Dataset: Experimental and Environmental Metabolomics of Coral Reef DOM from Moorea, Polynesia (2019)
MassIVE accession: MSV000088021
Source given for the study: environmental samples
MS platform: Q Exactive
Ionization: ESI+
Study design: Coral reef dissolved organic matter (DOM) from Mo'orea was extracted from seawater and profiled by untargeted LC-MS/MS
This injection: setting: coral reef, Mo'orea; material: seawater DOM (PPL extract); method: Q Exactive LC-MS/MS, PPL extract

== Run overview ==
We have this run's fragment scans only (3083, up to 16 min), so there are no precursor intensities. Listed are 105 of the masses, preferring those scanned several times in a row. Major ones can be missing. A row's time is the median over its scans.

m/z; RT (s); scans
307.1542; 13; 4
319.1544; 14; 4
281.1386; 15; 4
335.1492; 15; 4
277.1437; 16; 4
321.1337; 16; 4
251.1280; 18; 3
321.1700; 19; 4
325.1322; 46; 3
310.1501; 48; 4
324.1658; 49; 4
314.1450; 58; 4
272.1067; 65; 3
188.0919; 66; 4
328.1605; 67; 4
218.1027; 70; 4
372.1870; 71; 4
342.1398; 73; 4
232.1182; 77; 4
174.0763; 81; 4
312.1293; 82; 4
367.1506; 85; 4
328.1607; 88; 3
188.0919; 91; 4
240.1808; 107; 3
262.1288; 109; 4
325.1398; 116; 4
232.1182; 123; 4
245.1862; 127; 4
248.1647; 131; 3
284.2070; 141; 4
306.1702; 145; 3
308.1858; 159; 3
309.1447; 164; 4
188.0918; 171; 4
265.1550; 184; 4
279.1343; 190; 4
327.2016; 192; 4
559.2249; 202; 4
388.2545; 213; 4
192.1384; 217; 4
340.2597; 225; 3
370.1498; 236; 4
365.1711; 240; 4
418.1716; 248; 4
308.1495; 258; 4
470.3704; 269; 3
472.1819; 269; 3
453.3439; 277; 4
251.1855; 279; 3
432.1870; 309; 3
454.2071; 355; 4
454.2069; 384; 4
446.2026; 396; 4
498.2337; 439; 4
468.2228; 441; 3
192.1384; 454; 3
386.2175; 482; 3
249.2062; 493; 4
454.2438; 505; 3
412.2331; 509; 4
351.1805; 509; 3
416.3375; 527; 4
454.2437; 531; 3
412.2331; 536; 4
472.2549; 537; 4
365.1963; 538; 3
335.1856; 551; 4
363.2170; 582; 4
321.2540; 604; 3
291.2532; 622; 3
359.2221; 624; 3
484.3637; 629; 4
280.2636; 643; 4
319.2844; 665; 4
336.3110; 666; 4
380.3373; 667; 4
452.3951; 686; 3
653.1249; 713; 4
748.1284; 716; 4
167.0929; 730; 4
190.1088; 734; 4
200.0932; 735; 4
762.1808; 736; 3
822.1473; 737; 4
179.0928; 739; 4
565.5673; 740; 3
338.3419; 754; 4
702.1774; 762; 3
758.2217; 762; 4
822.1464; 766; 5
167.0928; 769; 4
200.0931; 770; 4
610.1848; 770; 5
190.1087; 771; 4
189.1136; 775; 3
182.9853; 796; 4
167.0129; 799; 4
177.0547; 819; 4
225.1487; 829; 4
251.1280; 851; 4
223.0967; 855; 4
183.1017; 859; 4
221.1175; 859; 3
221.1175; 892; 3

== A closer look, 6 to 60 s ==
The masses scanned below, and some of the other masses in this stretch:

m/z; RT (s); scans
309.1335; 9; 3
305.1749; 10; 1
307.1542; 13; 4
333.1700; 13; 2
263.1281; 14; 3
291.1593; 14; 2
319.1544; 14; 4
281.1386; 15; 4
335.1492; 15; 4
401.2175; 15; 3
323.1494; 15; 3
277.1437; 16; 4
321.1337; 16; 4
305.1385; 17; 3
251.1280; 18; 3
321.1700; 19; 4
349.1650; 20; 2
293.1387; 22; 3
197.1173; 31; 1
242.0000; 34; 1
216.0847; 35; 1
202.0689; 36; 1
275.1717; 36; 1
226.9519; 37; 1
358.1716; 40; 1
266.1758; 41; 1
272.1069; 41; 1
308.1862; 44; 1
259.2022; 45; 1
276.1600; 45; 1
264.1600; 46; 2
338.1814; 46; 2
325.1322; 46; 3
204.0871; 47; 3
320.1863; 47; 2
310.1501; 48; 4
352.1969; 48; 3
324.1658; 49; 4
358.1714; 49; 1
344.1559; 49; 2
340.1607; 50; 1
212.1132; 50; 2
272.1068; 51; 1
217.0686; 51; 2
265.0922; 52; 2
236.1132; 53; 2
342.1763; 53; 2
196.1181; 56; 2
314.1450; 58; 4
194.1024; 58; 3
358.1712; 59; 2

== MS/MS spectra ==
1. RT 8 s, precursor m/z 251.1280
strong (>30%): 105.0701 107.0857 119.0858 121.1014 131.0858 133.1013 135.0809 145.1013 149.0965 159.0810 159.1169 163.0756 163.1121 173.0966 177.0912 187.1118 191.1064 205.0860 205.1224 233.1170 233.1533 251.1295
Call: Fragments: 233.1170 C14H17O3+, 205.1224 C13H17O2+, 191.1064 C12H15O2+. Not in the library, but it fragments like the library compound (CC(C(=O)O)=C1CCC2(C)CCC(=O)C(C)C2C1=O) offset by -14.0157 = -CH2. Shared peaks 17, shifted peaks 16. Likely C14H18O4, observed as [M+H]+. The scaffold is a hypothesis.

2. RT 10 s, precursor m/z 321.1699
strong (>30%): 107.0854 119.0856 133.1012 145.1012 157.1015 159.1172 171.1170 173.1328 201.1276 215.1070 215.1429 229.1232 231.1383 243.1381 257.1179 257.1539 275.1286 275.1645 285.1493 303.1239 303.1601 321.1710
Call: Fragments: 303.1601 C18H23O4+, 275.1645 C17H23O3+, 275.1286 C16H19O4+, 257.1539 C17H21O2+, 257.1179 C16H17O3+, 229.1232 C15H17O2+. Ion C18H25O5+, likely [M+H]+ of C18H24O5; structure open.

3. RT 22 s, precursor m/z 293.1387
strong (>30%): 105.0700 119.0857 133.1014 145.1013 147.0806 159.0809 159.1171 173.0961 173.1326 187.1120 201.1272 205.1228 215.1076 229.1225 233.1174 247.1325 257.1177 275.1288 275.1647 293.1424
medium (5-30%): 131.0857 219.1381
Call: Assigned ions: 275.1288 C16H19O4+, 247.1325 C15H19O3+, 229.1225 C15H17O2+. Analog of parthenolide (C=C1C(=O)OC2C1CCC(C)=CCCC1(C)OC21); mass difference +43.9898, +CO2. (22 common, 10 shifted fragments) Ion C16H21O5+, neutral C16H20O5. The formula is firmer than the structure.

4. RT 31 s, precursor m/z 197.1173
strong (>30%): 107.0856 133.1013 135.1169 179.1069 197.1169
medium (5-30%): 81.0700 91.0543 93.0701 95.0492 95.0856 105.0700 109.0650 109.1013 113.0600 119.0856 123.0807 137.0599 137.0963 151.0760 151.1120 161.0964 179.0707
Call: Losses: H2O (water) to 179.1069. Formula C11H16O3, ion [M+H]+. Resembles Loliolide (CC1(C)CC(O)CC2(C)OC(=O)C=C12) but not peak for peak; possibly an isomer.

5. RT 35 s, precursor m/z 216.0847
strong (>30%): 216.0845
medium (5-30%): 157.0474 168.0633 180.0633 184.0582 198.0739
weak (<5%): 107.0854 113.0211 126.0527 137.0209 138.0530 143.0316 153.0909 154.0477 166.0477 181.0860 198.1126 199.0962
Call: Fragment formulas: 198.0739 C7H13NNaO4+, 184.0582 C6H11NNaO4+, 168.0633 C6H11NNaO3+, 157.0474 C5H10NaO4+, 126.0527 C4H9NNaO2+, 113.0211 C3H6NaO3+. Ion C7H15NNaO5+, likely [M+Na]+ of C7H15NO5; structure open.

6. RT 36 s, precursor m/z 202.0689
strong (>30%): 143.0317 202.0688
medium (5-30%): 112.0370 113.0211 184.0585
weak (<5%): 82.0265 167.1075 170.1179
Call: Ion C6H13NNaO5+, likely [M+Na]+ of C6H13NO5; structure open.

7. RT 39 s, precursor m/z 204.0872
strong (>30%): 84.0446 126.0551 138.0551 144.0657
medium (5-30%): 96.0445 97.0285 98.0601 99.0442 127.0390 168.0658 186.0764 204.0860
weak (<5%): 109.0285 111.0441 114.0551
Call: Fragment formulas: 144.0657 C6H10NO3+, 138.0551 C7H8NO2+, 126.0551 C6H8NO2+, 84.0446 C4H6NO+. The ion is C8H14NO5+.

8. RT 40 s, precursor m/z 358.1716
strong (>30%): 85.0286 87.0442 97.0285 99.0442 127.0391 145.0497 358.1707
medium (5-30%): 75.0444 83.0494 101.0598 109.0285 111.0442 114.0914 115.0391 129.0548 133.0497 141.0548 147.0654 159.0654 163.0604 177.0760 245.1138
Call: Fragment formulas: 127.0391 C6H7O3+, 87.0442 C4H7O2+. Ion C13H28NO10+, likely [M+NH4]+ of C13H24O10; structure open.

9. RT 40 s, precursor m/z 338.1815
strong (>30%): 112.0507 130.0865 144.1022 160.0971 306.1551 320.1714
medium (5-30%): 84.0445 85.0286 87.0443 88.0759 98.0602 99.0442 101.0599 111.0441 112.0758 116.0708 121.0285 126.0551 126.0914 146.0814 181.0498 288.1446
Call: Fragments: 306.1551 C13H24NO7+, 160.0971 C7H14NO3+. The ion is C14H28NO8+.

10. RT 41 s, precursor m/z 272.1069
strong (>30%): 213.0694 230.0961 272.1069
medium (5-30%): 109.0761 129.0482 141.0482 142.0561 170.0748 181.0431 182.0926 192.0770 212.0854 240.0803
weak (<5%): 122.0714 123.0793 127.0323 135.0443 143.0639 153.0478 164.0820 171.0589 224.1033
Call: Peaks explained: 230.0961 C9H16N3O2S+, 213.0694 C9H13N2O2S+, 212.0854 C9H14N3OS+, 182.0926 C8H12N3O2+, 170.0748 C7H12N3S+, 109.0761 C6H9N2+. Ion C11H18N3O3S+, likely [M+H]+ of C11H17N3O3S; structure open.
Chance of each structure for C11H17N3O3S [M+H]+: 11% COC(=O)C(Cc1c(SC)ncn1C)NC(C)=O (in silico); 89% something else

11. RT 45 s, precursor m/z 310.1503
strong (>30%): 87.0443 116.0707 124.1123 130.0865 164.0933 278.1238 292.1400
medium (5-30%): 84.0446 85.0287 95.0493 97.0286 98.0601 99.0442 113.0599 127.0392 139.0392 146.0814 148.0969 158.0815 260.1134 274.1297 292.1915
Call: Peaks explained: 292.1400 C12H22NO7+, 278.1238 C11H20NO7+, 130.0865 C6H12NO2+, 116.0707 C5H10NO2+. The ion is C12H24NO8+.

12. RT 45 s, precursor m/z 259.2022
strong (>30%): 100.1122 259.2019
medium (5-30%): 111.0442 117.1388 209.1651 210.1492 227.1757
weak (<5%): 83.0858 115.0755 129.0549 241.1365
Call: Assigned product ions: 227.1757 C12H23N2O2+, 209.1651 C12H21N2O+, 100.1122 C6H14N+. Ion C13H27N2O3+, likely [M+H]+ of C13H26N2O3; structure open.
Chance of each structure for C13H26N2O3 [M+H]+: 45% methyl 6-(6-aminohexylamino)-6-oxohexanoate, COC(=O)CCCCC(=O)NCCCCCCN; 18% 7-(6-aminohexylamino)-7-oxoheptanoic acid, NCCCCCCNC(=O)CCCCCC(=O)O; 37% something else

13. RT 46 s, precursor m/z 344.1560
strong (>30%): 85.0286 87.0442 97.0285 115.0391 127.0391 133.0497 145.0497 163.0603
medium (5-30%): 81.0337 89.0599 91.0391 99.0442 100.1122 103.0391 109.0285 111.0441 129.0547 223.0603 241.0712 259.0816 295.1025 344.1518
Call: Fragments: 133.0497 C5H9O4+, 127.0391 C6H7O3+, 97.0285 C5H5O2+, 85.0286 C4H5O2+. Ion C12H26NO10+, likely [M+NH4]+ of C12H22O10; structure open. Likely class: Organooxygen compounds.

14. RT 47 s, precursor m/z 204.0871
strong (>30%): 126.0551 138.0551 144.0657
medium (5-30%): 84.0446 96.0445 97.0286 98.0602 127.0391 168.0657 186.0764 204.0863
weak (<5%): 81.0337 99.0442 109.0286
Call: Fragment formulas: 138.0551 C7H8NO2+, 126.0551 C6H8NO2+. The ion is C8H14NO5+. May be an in-source fragment.

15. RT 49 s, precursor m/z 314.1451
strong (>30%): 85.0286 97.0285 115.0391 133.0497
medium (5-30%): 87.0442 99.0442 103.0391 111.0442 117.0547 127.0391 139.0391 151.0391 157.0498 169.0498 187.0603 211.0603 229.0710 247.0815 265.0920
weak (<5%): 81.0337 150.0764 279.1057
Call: Assigned product ions: 133.0497 C5H9O4+, 115.0391 C5H7O3+. Ion C11H24NO9+, likely [M+NH4]+ of C11H20O9; structure open. Likely class: Organooxygen compounds.

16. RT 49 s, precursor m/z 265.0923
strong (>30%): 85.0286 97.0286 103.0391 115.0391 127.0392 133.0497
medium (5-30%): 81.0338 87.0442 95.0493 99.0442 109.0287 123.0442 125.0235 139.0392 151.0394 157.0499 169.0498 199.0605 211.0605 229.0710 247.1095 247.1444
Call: Peaks explained: 133.0497 C5H9O4+, 127.0392 C6H7O3+, 115.0391 C5H7O3+, 103.0391 C4H7O3+, 97.0286 C5H5O2+, 85.0286 C4H5O2+. The ion is C10H17O8+.

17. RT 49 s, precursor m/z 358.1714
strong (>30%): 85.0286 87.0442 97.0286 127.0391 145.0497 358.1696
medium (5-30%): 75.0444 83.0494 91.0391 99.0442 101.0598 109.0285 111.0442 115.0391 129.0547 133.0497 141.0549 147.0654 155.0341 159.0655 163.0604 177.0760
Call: Assigned product ions: 145.0497 C6H9O4+, 129.0547 C6H9O3+, 127.0391 C6H7O3+, 97.0286 C5H5O2+, 87.0442 C4H7O2+, 85.0286 C4H5O2+. Ion C13H28NO10+, likely [M+NH4]+ of C13H24O10; structure open.

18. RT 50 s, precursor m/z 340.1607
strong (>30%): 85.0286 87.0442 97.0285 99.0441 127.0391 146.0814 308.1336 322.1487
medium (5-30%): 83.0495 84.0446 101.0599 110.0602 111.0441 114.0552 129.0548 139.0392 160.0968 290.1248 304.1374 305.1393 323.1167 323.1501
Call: Peaks explained: 308.1336 C12H22NO8+, 146.0814 C6H12NO3+, 87.0442 C4H7O2+, 85.0286 C4H5O2+. Ion C13H26NO9+, likely [M+H]+ of C13H25NO9; structure open.
Chance of each structure for C13H25NO9 [M+H]+: 20% Camiglibose, COC1OC(CN2CC(O)C(O)C(O)C2CO)C(O)C(O)C1O; 3% OCC1NC(CC2OC(CO)C(O)C(O)C2O)C(O)C(O)C1O; 77% something else

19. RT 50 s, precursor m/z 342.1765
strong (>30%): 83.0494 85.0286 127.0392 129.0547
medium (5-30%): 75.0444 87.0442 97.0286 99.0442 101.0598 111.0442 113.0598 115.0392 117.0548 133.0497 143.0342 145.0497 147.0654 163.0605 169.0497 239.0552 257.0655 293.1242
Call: Assigned ions: 129.0547 C6H9O3+, 85.0286 C4H5O2+, 83.0494 C5H7O+. Ion C13H28NO9+, likely [M+NH4]+ of C13H24O9; structure open.

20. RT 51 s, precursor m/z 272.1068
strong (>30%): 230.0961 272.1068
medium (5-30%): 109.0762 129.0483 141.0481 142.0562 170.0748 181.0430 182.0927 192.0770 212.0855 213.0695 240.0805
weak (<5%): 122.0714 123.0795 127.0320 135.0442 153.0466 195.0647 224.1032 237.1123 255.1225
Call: Fragments: 230.0961 C9H16N3O2S+, 213.0695 C9H13N2O2S+. Ion C11H18N3O3S+, likely [M+H]+ of C11H17N3O3S; structure open.
Chance of each structure for C11H17N3O3S [M+H]+: 11% COC(=O)C(Cc1c(SC)ncn1C)NC(C)=O (in silico); 89% something else

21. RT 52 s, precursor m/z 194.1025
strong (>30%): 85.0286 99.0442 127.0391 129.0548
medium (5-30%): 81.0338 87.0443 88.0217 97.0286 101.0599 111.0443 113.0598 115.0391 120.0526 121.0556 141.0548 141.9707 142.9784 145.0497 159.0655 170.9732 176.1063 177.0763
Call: Assigned ions: 159.0655 C7H11O4+, 129.0548 C6H9O3+, 127.0391 C6H7O3+, 99.0442 C5H7O2+, 97.0286 C5H5O2+, 85.0286 C4H5O2+. Ion C7H16NO5+, likely [M+NH4]+ of C7H12O5; structure open.

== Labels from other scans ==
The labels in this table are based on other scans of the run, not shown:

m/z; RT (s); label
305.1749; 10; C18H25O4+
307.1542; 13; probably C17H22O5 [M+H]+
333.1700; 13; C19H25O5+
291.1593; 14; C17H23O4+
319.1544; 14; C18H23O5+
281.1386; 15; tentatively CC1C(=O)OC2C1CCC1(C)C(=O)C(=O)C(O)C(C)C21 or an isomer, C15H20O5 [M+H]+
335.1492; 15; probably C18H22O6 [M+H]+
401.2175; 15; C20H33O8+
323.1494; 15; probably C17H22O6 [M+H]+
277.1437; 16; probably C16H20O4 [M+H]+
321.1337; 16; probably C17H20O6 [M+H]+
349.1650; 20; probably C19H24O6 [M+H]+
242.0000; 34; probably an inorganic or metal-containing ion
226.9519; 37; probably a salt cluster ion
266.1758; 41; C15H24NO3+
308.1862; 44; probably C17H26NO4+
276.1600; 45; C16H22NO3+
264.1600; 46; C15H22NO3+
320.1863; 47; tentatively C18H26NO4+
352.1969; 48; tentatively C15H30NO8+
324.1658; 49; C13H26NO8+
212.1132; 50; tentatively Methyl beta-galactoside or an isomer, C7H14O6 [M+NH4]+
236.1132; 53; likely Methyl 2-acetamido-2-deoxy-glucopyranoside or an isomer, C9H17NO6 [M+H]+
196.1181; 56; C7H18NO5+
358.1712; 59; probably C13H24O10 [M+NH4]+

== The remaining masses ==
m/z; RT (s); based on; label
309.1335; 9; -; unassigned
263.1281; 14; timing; probably [M+H-H2O]+ of the molecule that gives 281.1386 (tentatively CC1C(=O)OC2C1CCC1(C)C(=O)C(=O)C(O)C(C)C21 or an isomer)
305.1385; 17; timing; probably [M+H-H2O]+ of the molecule that gives 323.1494 (C17H22O6)
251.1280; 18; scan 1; probably C14H18O4 [M+H]+
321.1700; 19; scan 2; probably C18H24O5 [M+H]+
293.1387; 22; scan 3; C16H21O5+
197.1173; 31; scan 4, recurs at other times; tentatively Loliolide or an isomer, C11H16O3 [M+H]+ (perhaps background, or a peak's tail)
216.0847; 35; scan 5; probably C7H15NO5 [M+Na]+
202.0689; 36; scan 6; probably C6H13NO5 [M+Na]+
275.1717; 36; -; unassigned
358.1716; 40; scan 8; probably C13H24O10 [M+NH4]+
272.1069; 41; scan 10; probably C11H17N3O3S [M+H]+
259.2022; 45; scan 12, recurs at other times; probably C13H26N2O3 [M+H]+ (perhaps background, or a peak's tail)
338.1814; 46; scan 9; C14H28NO8+
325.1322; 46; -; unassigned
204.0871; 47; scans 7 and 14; C8H14NO5+
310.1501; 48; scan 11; C12H24NO8+
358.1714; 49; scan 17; probably C13H24O10 [M+NH4]+
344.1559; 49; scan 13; probably C12H22O10 [M+NH4]+
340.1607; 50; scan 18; probably C13H25NO9 [M+H]+
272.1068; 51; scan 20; probably C11H17N3O3S [M+H]+
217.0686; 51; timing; probably [M+Na]+ of the molecule that gives 212.1132 (tentatively Methyl beta-galactoside or an isomer)
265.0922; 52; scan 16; C10H17O8+
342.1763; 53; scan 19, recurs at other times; probably C13H24O9 [M+NH4]+ (perhaps background, or a peak's tail)
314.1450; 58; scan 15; probably C11H20O9 [M+NH4]+
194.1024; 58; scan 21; probably C7H12O5 [M+NH4]+

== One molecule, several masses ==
- At 15 s, 2 masses probably come from one molecule, tentatively CC1C(=O)OC2C1CCC1(C)C(=O)C(=O)C(O)C(C)C21 or an isomer (C15H20O5): 281.1386 [M+H]+ and 263.1281 [M+H-H2O]+.
- At 15 s, 2 masses probably come from one molecule, C17H22O6: 323.1494 [M+H]+ and 305.1385 [M+H-H2O]+.
- At 50 s, 2 masses probably come from one molecule, tentatively Methyl beta-galactoside or an isomer (C7H14O6): 212.1132 [M+NH4]+ and 217.0686 [M+Na]+.